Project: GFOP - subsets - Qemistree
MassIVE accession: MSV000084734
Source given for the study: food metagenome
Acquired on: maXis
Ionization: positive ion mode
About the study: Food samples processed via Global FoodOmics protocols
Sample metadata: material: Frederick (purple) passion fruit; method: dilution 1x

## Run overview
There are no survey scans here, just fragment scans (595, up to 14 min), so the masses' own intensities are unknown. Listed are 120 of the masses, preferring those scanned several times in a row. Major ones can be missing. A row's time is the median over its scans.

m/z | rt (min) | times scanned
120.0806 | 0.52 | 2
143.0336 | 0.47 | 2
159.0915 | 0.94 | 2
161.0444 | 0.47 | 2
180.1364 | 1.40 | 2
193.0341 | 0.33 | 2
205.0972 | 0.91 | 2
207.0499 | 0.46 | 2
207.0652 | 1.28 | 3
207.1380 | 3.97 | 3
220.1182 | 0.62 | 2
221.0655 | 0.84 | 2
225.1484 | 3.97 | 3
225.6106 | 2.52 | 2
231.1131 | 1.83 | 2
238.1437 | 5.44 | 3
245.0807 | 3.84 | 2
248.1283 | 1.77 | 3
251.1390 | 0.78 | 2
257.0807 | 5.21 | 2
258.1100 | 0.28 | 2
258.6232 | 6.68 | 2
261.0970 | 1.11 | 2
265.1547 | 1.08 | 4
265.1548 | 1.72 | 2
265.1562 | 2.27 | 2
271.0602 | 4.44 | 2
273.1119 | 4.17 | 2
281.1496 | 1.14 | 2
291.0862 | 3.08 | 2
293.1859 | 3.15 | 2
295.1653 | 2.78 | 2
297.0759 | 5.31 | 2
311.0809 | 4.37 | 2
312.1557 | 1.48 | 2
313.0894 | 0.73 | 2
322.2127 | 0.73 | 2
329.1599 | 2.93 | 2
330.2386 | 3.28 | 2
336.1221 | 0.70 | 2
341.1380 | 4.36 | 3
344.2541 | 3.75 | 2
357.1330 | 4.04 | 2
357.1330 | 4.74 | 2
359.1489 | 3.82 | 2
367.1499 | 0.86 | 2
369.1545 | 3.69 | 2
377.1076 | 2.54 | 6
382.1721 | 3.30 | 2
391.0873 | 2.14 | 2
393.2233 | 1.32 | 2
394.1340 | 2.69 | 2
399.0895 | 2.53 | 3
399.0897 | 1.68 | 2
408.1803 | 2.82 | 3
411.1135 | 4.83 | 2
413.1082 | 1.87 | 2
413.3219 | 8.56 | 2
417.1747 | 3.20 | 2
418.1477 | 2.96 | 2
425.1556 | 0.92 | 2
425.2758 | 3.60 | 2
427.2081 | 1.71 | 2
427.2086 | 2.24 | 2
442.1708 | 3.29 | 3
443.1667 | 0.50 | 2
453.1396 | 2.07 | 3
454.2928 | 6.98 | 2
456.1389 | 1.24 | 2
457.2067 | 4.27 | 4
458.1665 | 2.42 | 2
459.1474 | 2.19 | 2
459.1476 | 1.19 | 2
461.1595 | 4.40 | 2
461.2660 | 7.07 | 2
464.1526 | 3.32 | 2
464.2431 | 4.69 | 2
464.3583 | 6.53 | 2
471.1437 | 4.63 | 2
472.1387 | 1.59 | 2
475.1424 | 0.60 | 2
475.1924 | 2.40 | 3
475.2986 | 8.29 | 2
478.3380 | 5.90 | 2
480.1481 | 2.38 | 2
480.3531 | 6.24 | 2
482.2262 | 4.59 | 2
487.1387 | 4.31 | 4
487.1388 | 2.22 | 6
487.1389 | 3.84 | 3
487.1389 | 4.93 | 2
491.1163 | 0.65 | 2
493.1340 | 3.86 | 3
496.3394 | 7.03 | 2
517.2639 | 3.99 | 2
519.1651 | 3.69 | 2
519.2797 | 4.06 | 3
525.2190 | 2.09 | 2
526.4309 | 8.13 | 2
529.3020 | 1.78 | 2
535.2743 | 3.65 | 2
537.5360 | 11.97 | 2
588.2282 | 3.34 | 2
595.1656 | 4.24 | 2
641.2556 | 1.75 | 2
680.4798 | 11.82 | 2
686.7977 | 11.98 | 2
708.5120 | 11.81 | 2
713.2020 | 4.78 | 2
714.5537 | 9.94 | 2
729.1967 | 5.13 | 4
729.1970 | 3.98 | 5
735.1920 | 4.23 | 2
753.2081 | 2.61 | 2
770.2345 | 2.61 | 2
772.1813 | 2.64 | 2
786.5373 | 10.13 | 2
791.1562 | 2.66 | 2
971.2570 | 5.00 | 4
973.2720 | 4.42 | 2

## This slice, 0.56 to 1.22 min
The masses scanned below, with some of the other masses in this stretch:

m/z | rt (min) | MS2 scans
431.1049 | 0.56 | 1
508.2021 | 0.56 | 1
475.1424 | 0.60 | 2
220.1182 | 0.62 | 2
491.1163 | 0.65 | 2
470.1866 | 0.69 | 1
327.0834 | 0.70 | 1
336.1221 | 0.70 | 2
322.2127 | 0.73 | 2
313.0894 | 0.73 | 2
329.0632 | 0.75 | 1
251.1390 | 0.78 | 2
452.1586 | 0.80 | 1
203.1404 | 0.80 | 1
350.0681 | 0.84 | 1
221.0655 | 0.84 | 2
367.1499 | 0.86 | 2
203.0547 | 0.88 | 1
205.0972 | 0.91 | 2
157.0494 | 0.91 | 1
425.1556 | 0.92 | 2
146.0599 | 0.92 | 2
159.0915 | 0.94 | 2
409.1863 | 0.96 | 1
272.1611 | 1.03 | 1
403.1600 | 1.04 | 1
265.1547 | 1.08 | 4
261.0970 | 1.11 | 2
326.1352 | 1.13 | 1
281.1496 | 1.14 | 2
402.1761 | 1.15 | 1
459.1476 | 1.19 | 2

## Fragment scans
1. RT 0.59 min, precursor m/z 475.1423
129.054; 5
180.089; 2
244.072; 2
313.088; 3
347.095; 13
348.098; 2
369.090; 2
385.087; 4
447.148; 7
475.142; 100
Ion C18H28NaO13+, likely [M+Na]+ of C18H28O13; structure open.
Chance of each structure for C18H28O13 [M+Na]+: 0.24 CC1=C(OC2OC(CO)C(OC3OC(CO)C(O)C(O)C3O)C(O)C2O)C(=O)C(C)O1; 0.14 CC1=C(OC2OC(COC3OC(CO)C(O)C(O)C3O)C(O)C(O)C2O)C(=O)C(C)O1 (in silico); 0.62 not listed
Annotated peaks: 129.054 = C6H9O3+; 244.072 = C14H12O4+•; 313.088 = C12H18NaO8+; 347.095 = C12H20NaO10+; 475.142 = C18H28NaO13+ precursor

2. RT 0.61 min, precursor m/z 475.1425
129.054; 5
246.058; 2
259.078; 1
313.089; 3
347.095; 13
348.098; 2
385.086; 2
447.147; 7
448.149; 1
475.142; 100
Ion C18H28NaO13+, likely [M+Na]+ of C18H28O13; structure open.
Chance of each structure for C18H28O13 [M+Na]+: 0.24 CC1=C(OC2OC(CO)C(OC3OC(CO)C(O)C(O)C3O)C(O)C2O)C(=O)C(C)O1; 0.14 CC1=C(OC2OC(COC3OC(CO)C(O)C(O)C3O)C(O)C(O)C2O)C(=O)C(C)O1 (in silico); 0.62 not listed
Annotated peaks: 129.054 = C6H9O3+; 259.078 = C9H16NaO7+; 313.089 = C12H18NaO8+; 347.095 = C12H20NaO10+; 447.147 = C17H28NaO12+ (loss of CO); 475.142 = C18H28NaO13+ precursor

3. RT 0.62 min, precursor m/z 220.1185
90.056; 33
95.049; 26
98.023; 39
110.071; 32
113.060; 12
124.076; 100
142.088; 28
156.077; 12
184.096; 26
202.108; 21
C9H17NO5, seen as [M+H]+; assigned to pantothenic acid, CC(C)(CO)C(O)C(=O)NCCC(=O)O. Likely class: Organooxygen compounds.
Chance of each structure for C9H17NO5 [M+H]+: 0.92 pantothenic acid, CC(C)(CO)C(O)C(=O)NCCC(=O)O; 0.08 not listed
Annotated peaks: 90.056 = C3H8NO2+; 95.049 = C6H7O+; 98.023 = C4H4NO2+; 113.060 = C6H9O2+; 124.076 = C7H10NO+; 184.096 = C9H14NO3+ (loss of 2 H2O); 202.108 = C9H16NO4+ (loss of H2O)

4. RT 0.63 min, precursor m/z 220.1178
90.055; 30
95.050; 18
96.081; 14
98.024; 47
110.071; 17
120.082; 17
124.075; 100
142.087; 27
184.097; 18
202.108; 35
C9H17NO5, seen as [M+H]+; assigned to pantothenic acid, CC(C)(CO)C(O)C(=O)NCCC(=O)O. Likely class: Organooxygen compounds.
Chance of each structure for C9H17NO5 [M+H]+: 0.92 pantothenic acid, CC(C)(CO)C(O)C(=O)NCCC(=O)O; 0.08 not listed
Annotated peaks: 90.055 = C3H8NO2+; 95.050 = C6H7O+; 96.081 = C6H10N+; 98.024 = C4H4NO2+; 124.075 = C7H10NO+; 142.087 = C7H12NO2+ (loss of C2H6O3); 184.097 = C9H14NO3+ (loss of 2 H2O); 202.108 = C9H16NO4+ (loss of H2O)

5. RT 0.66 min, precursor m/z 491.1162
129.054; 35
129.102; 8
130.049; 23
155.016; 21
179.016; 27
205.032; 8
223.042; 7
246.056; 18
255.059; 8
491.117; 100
Appears at about the same time as scan 1, and the two masses fit one molecule, C18H28O13, as [M+Na]+ there and [M+K]+ here. Without that clue: Small ions: 129.102 C6H13N2O+, 129.054 C6H9O3+.

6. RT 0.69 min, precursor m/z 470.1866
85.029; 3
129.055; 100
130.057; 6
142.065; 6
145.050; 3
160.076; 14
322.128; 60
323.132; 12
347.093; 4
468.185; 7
Ion formula probably C18H32NO13+. Likely class: Organooxygen compounds.
Annotated peaks: 129.055 = C6H9O3+; 160.076 = C10H10NO+; 322.128 = C16H20NO6+

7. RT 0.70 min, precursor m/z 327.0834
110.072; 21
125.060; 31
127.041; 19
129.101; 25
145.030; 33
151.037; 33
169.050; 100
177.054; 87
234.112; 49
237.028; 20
Small ions: 125.060 C7H9O2+.

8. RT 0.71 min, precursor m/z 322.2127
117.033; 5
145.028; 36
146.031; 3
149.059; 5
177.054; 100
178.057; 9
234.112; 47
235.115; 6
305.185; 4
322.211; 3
Ion C17H28N3O3+, likely [M+H]+ of C17H27N3O3; structure open.
Chance of each structure for C17H27N3O3 [M+H]+: 0.36 COc1cc(C=CC(=O)NCCCCNCCCN)ccc1O; 0.13 COc1cc(C=CC(=O)NCCCNCCCCN)ccc1O (in silico); 0.51 not listed
Annotated peaks: 117.033 = C8H5O+; 145.028 = C9H5O2+; 149.059 = C9H9O2+; 177.054 = C10H9O3+; 234.112 = C13H16NO3+ (loss of C4H12N2); 305.185 = C17H25N2O3+ (loss of NH3); 322.211 = C17H28N3O3+ precursor

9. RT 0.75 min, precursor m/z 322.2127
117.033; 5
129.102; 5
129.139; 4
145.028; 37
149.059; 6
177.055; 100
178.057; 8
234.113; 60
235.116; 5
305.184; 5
Ion C17H28N3O3+, likely [M+H]+ of C17H27N3O3; structure open.
Chance of each structure for C17H27N3O3 [M+H]+: 0.18 COc1cc(C=CC(=O)NCCCNCCCCN)ccc1O (in silico); 0.16 COc1cc(C=CC(=O)NCCCCNCCCN)ccc1O; 0.66 not listed
Annotated peaks: 117.033 = C8H5O+; 129.102 = C6H13N2O+; 129.139 = C7H17N2+; 145.028 = C9H5O2+; 149.059 = C9H9O2+; 177.055 = C10H9O3+; 234.113 = C13H16NO3+ (loss of C4H12N2)

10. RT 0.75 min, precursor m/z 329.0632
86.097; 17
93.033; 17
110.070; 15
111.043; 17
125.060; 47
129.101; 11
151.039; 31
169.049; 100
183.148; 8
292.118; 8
Small ions: 169.049 C8H9O4+, 125.060 C7H9O2+, 93.033 C6H5O+, 86.097 C5H12N+. Possible markers: 86.097 (leucine or isoleucine immonium).

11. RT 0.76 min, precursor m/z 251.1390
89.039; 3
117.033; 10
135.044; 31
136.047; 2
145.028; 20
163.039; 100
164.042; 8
[M+H]+ of C13H18N2O3, probably Caffeoyl putrescin, NCCCCNC(=O)C=Cc1ccc(O)c(O)c1. Likely class: Cinnamic acids and derivatives.
Chance of each structure for C13H18N2O3 [M+H]+: 0.88 Caffeoyl putrescin, NCCCCNC(=O)C=Cc1ccc(O)c(O)c1; 0.12 not listed
Annotated peaks: 117.033 = C8H5O+; 135.044 = C8H7O2+; 163.039 = C9H7O3+ caffeoyl acylium

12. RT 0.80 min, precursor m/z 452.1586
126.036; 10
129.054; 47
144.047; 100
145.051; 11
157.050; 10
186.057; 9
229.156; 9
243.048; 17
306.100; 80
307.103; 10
Precursor loses C6H10O4 to 306.100. Small ions: 129.054 C6H9O3+.

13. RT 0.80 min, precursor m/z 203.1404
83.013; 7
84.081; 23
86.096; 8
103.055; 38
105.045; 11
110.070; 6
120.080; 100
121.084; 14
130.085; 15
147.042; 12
Small ions: 86.096 C5H12N+, 84.081 C5H10N+. Possible markers: 84.081 (lysine or pipecolate immonium).

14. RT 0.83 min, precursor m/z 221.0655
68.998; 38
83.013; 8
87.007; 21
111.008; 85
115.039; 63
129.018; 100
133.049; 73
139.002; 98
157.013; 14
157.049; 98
Ion C8H13O7+, likely [M+H]+ of C8H12O7; structure open. Likely class: Carboxylic acids and derivatives.
Chance of each structure for C8H12O7 [M+H]+: 0.40 2-(2-ethoxy-2-oxoethyl)-2-hydroxybutanedioic acid, CCOC(=O)CC(O)(CC(=O)O)C(=O)O; 0.04 Citronensauredimethylester, COC(=O)CC(O)(CC(=O)OC)C(=O)O; 0.03 3-ethoxycarbonyl-3-hydroxypentanedioic acid, CCOC(=O)C(O)(CC(=O)O)CC(=O)O; 0.53 not listed
Annotated peaks: 68.998 = C3HO2+; 83.013 = C4H3O2+; 87.007 = C3H3O3+; 111.008 = C5H3O3+; 115.039 = C5H7O3+; 129.018 = C5H5O4+ (loss of C3H8O3); 133.049 = C5H9O4+ (loss of C3H4O3); 157.013 = C6H5O5+; 157.049 = C7H9O4+ (loss of CH2O2 + H2O)

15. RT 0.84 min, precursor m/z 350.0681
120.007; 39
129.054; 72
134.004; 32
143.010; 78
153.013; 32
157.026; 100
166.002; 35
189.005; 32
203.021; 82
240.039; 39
Small ions: 129.054 C6H9O3+.

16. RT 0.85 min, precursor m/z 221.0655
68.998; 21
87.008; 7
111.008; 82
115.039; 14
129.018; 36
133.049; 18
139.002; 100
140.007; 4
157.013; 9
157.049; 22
Ion C8H13O7+, likely [M+H]+ of C8H12O7; structure open. Likely class: Carboxylic acids and derivatives.
Chance of each structure for C8H12O7 [M+H]+: 0.40 2-(2-ethoxy-2-oxoethyl)-2-hydroxybutanedioic acid, CCOC(=O)CC(O)(CC(=O)O)C(=O)O; 0.04 Citronensauredimethylester, COC(=O)CC(O)(CC(=O)OC)C(=O)O; 0.03 3-ethoxycarbonyl-3-hydroxypentanedioic acid, CCOC(=O)C(O)(CC(=O)O)CC(=O)O; 0.53 not listed
Annotated peaks: 68.998 = C3HO2+; 87.008 = C3H3O3+; 111.008 = C5H3O3+; 115.039 = C5H7O3+; 129.018 = C5H5O4+ (loss of C3H8O3); 133.049 = C5H9O4+ (loss of C3H4O3); 157.013 = C6H5O5+; 157.049 = C7H9O4+ (loss of CH2O2 + H2O)

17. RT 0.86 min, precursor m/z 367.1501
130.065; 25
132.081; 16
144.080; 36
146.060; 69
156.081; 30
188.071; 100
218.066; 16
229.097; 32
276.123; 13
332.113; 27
Level 2: 1-beta-D-Glucopyranosyl-L-tryptophan | C17H22N2O7 | [M+H]+ | NC(Cc1cn(C2OC(CO)C(O)C(O)C2O)c2ccccc12)C(=O)O.
Annotated peaks: 130.065 = C9H8N+ indolylmethyl (quinolinium); 132.081 = C9H10N+; 144.080 = C10H10N+; 146.060 = C9H8NO+; 156.081 = C11H10N+; 188.071 = C11H10NO2+; 218.066 = C8H12NO6+; 229.097 = C13H13N2O2+; 276.123 = C15H18NO4+ (loss of C2H5NO3); 332.113 = C17H18NO6+ (loss of H2O + NH3)

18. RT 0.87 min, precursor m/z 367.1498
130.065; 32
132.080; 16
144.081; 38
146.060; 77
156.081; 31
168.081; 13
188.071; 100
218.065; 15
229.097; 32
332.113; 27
Neutral formula C17H22N2O7 ([M+H]+); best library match 1-beta-D-Glucopyranosyl-L-tryptophan, SMILES NC(Cc1cn(C2OC(CO)C(O)C(O)C2O)c2ccccc12)C(=O)O. Compound class: Nucleosides, nucleotides, and analogues > Nucleoside and nucleotide analogues.
Annotated peaks: 130.065 = C9H8N+ indolylmethyl (quinolinium); 132.080 = C9H10N+; 144.081 = C10H10N+; 146.060 = C9H8NO+; 156.081 = C11H10N+; 168.081 = C12H10N+; 188.071 = C11H10NO2+; 218.065 = C8H12NO6+; 229.097 = C13H13N2O2+; 332.113 = C17H18NO6+ (loss of H2O + NH3)

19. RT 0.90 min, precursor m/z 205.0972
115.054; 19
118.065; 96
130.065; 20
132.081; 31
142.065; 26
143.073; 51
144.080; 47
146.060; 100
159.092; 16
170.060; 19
Tryptophan, C11H12N2O2, [M+H]+, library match (level 2). SMILES c1cccc2c(CC(N)C(=O)O)c[nH]c12. (Organoheterocyclic compounds / Indoles and derivatives).
Annotated peaks: 115.054 = C9H7+ (loss of C2H6N2O2); 118.065 = C8H8N+ (loss of C3H5NO2); 130.065 = C9H8N+ indolylmethyl (quinolinium); 132.081 = C9H10N+ (loss of C2H3NO2); 142.065 = C10H8N+ (loss of CH5NO2); 143.073 = C10H9N+•; 144.080 = C10H10N+ (loss of CH3NO2); 146.060 = C9H8NO+ (loss of C2H5NO); 159.092 = C10H11N2+ tryptophan immonium; 170.060 = C11H8NO+ (loss of H2O + NH3)

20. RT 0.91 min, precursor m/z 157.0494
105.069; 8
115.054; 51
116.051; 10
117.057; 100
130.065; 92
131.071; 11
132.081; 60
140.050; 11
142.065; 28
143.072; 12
Unknown.

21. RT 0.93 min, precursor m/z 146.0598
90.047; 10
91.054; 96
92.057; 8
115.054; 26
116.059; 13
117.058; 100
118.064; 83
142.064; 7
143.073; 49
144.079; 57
Ion formula C9H8NO+; adduct and structure open. Likely class: Indoles and derivatives. May be an in-source fragment.
Annotated peaks: 90.047 = C7H6+•; 91.054 = C7H7+ (loss of C2HNO); 117.058 = C8H7N+•; 118.064 = C8H8N+ (loss of CO)

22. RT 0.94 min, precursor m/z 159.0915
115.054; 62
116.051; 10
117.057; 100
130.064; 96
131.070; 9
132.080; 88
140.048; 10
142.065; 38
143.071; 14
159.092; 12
Ion C10H11N2+, likely [M+H]+ of C10H10N2; structure open. Likely class: Indoles and derivatives.
Chance of each structure for C10H10N2 [M+H]+: 0.39 1,2,3,4-tetrahydropyrrolo[2,3-b]indole, c1ccc2c3c([nH]c2c1)NCC3; 0.10 3-(aziridin-2-yl)-1H-indole, c1ccc2c(C3CN3)c[nH]c2c1; 0.06 2-(1H-indol-3-yl)ethanimine, N=CCc1c[nH]c2ccccc12; 0.45 not listed
Annotated peaks: 115.054 = C9H7+ (loss of CH4N2); 117.057 = C8H7N+•; 130.064 = C9H8N+ (loss of CH3N); 132.080 = C9H10N+ (loss of HCN); 142.065 = C10H8N+ (loss of NH3); 159.092 = C10H11N2+ precursor

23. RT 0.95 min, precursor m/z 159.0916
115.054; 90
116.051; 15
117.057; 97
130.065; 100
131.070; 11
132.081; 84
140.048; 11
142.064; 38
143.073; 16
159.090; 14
Ion C10H11N2+, likely [M+H]+ of C10H10N2; structure open. Likely class: Indoles and derivatives.
Chance of each structure for C10H10N2 [M+H]+: 0.39 1,2,3,4-tetrahydropyrrolo[2,3-b]indole, c1ccc2c3c([nH]c2c1)NCC3; 0.10 3-(aziridin-2-yl)-1H-indole, c1ccc2c(C3CN3)c[nH]c2c1; 0.06 2-(1H-indol-3-yl)ethanimine, N=CCc1c[nH]c2ccccc12; 0.45 not listed
Annotated peaks: 115.054 = C9H7+ (loss of CH4N2); 117.057 = C8H7N+•; 130.065 = C9H8N+ (loss of CH3N); 132.081 = C9H10N+ (loss of HCN); 143.073 = C10H9N+•; 159.090 = C10H11N2+ precursor

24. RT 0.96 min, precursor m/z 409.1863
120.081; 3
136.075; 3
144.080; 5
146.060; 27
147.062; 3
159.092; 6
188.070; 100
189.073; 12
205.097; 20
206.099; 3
Appears at about the same time as scan 19, and together they fit one molecule, C11H12N2O2, as [M+H]+ there and [2M+H]+ here. That would make the ion C22H25N4O4+.
Annotated peaks: 144.080 = C10H10N+; 146.060 = C9H8NO+; 159.092 = C10H11N2+; 188.070 = C11H10NO2+; 205.097 = C11H13N2O2+

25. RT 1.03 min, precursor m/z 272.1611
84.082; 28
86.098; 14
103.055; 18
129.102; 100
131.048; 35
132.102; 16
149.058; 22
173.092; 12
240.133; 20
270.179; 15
Small ions: 173.092 C7H13N2O3+, 129.102 C6H13N2O+.

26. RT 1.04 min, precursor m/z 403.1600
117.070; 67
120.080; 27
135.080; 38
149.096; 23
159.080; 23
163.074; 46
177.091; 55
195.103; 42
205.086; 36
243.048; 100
Small ions: 149.096 C10H13O+, 120.080 C8H10N+, 117.070 C9H9+. Possible markers: 120.080 (phenylalanine immonium).

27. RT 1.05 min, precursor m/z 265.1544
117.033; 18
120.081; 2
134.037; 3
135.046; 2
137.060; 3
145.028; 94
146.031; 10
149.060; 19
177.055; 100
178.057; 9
Neutral formula C14H20N2O3 ([M+H]+); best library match Feruloylputrescine, SMILES COc1cc(C=CC(=O)NCCCCN)ccc1O. Class: Phenylpropanoids and polyketides / Cinnamic acids and derivatives.
Annotated peaks: 117.033 = C8H5O+; 145.028 = C9H5O2+; 149.060 = C9H9O2+; 177.055 = C10H9O3+ feruloyl acylium

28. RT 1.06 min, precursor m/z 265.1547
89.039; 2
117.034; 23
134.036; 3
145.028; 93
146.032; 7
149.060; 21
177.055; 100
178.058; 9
[M+H]+, C14H20N2O3, COc1cc(C=CC(=O)NCCCCN)ccc1O, Feruloylputrescine [level 2]. Class: Phenylpropanoids and polyketides / Cinnamic acids and derivatives.
Annotated peaks: 89.039 = C7H5+; 117.034 = C8H5O+; 145.028 = C9H5O2+; 149.060 = C9H9O2+; 177.055 = C10H9O3+ feruloyl acylium

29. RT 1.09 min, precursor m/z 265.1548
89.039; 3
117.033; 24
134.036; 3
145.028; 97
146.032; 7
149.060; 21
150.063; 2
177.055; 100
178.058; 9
Feruloylputrescine, C14H20N2O3, [M+H]+, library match (level 2). SMILES COc1cc(C=CC(=O)NCCCCN)ccc1O.
Annotated peaks: 89.039 = C7H5+; 117.033 = C8H5O+; 145.028 = C9H5O2+; 149.060 = C9H9O2+; 177.055 = C10H9O3+ feruloyl acylium

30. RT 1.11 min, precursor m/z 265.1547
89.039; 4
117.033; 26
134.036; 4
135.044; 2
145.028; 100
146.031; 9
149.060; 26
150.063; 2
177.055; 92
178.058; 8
Neutral formula C14H20N2O3 ([M+H]+); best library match Feruloylputrescine, SMILES COc1cc(C=CC(=O)NCCCCN)ccc1O. (Cinnamic acids and derivatives).
Annotated peaks: 89.039 = C7H5+; 117.033 = C8H5O+; 135.044 = C8H7O2+; 145.028 = C9H5O2+; 149.060 = C9H9O2+; 177.055 = C10H9O3+ feruloyl acylium

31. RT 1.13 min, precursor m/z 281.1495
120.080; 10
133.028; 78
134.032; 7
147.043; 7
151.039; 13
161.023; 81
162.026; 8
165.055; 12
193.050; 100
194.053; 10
Ion C14H21N2O4+, likely [M+H]+ of C14H20N2O4; structure open.
Chance of each structure for C14H20N2O4 [M+H]+: 0.18 COc1cc(C=CC(=O)NCCCCN)cc(O)c1O (in silico); 0.82 not listed
Annotated peaks: 120.080 = C8H10N+; 133.028 = C8H5O2+; 151.039 = C8H7O3+; 165.055 = C9H9O3+; 193.050 = C10H9O4+ (loss of C4H12N2)

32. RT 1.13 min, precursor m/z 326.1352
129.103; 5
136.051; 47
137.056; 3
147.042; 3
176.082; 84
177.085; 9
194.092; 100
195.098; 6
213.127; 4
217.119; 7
Candidate ion formulas, none certain: C14H20N3O6+, score 0.08. Precursor loses C5H8O4 to 194.092.

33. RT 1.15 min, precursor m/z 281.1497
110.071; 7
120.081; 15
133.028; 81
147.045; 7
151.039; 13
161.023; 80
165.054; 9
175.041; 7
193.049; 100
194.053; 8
Ion C14H21N2O4+, likely [M+H]+ of C14H20N2O4; structure open.
Chance of each structure for C14H20N2O4 [M+H]+: 0.18 COc1cc(C=CC(=O)NCCCCN)cc(O)c1O (in silico); 0.82 not listed
Annotated peaks: 120.081 = C8H10N+; 133.028 = C8H5O2+; 147.045 = C9H7O2+; 151.039 = C8H7O3+; 165.054 = C9H9O3+; 193.049 = C10H9O4+ (loss of C4H12N2)

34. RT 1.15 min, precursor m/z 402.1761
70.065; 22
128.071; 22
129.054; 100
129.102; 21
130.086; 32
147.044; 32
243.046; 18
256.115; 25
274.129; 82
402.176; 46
Small ions: 130.086 C6H12NO2+, 129.102 C6H13N2O+, 129.054 C6H9O3+, 128.071 C6H10NO2+, 70.065 C4H8N+. Possible markers: 70.065 (proline immonium).

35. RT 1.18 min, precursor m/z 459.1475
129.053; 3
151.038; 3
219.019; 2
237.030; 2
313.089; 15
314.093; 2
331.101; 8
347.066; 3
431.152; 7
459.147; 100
Ion formula probably C18H28NaO12+.
Chance of each structure for C18H28O12 [M+Na]+: 0.13 CC1=C(OC2OC(COC3OC(C)C(O)C(O)C3O)C(O)C(O)C2O)C(=O)C(C)O1 (in silico); 0.87 not listed
Annotated peaks: 313.089 = C12H18NaO8+; 431.152 = C17H28NaO11+ (loss of CO); 459.147 = C18H28NaO12+ precursor

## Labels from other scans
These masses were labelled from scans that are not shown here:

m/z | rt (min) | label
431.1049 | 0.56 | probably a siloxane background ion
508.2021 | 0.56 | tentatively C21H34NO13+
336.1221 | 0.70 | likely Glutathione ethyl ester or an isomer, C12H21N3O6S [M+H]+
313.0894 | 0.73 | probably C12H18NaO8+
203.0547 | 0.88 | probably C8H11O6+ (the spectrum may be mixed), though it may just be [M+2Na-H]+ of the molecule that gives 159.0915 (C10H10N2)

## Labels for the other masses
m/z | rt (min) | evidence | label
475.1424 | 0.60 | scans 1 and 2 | probably C18H28O13 [M+Na]+
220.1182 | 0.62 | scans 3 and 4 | pantothenic acid, C9H17NO5 [M+H]+
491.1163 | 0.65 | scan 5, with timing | probably [M+K]+ of the molecule that gives 475.1424 (C18H28O13)
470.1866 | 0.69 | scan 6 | tentatively C18H32NO13+
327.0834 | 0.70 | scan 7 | unknown
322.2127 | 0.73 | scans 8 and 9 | probably C17H27N3O3 [M+H]+
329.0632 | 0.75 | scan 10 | unknown
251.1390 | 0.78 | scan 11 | likely Caffeoyl putrescin, C13H18N2O3 [M+H]+
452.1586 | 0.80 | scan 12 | unknown
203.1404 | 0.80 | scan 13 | unknown
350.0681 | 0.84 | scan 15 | unknown
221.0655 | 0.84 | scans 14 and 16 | probably C8H12O7 [M+H]+
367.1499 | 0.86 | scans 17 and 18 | putatively 1-beta-D-Glucopyranosyl-L-tryptophan, C17H22N2O7 [M+H]+
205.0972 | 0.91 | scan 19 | putatively Tryptophan, C11H12N2O2 [M+H]+
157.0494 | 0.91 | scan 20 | unknown
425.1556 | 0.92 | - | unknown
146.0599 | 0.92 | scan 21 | C9H8NO+
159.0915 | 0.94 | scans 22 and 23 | probably C10H10N2 [M+H]+
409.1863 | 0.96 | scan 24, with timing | probably [2M+H]+ of the molecule that gives 205.0972 (putatively Tryptophan)
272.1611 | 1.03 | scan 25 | unknown
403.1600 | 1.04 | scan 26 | unknown
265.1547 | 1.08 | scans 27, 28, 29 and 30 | putatively Feruloylputrescine, C14H20N2O3 [M+H]+
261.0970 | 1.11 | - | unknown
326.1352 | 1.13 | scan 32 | unknown
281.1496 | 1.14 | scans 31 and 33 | probably C14H20N2O4 [M+H]+
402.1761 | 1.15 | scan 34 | unknown
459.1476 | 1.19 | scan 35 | tentatively C18H28NaO12+

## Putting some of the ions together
- At 0.60 min, 2 masses probably come from one molecule, C18H28O13: 475.1424 [M+Na]+ and 491.1163 [M+K]+.
- At 0.91 min, 2 masses probably come from one molecule, putatively Tryptophan (C11H12N2O2): 205.0972 [M+H]+ and 409.1863 [2M+H]+.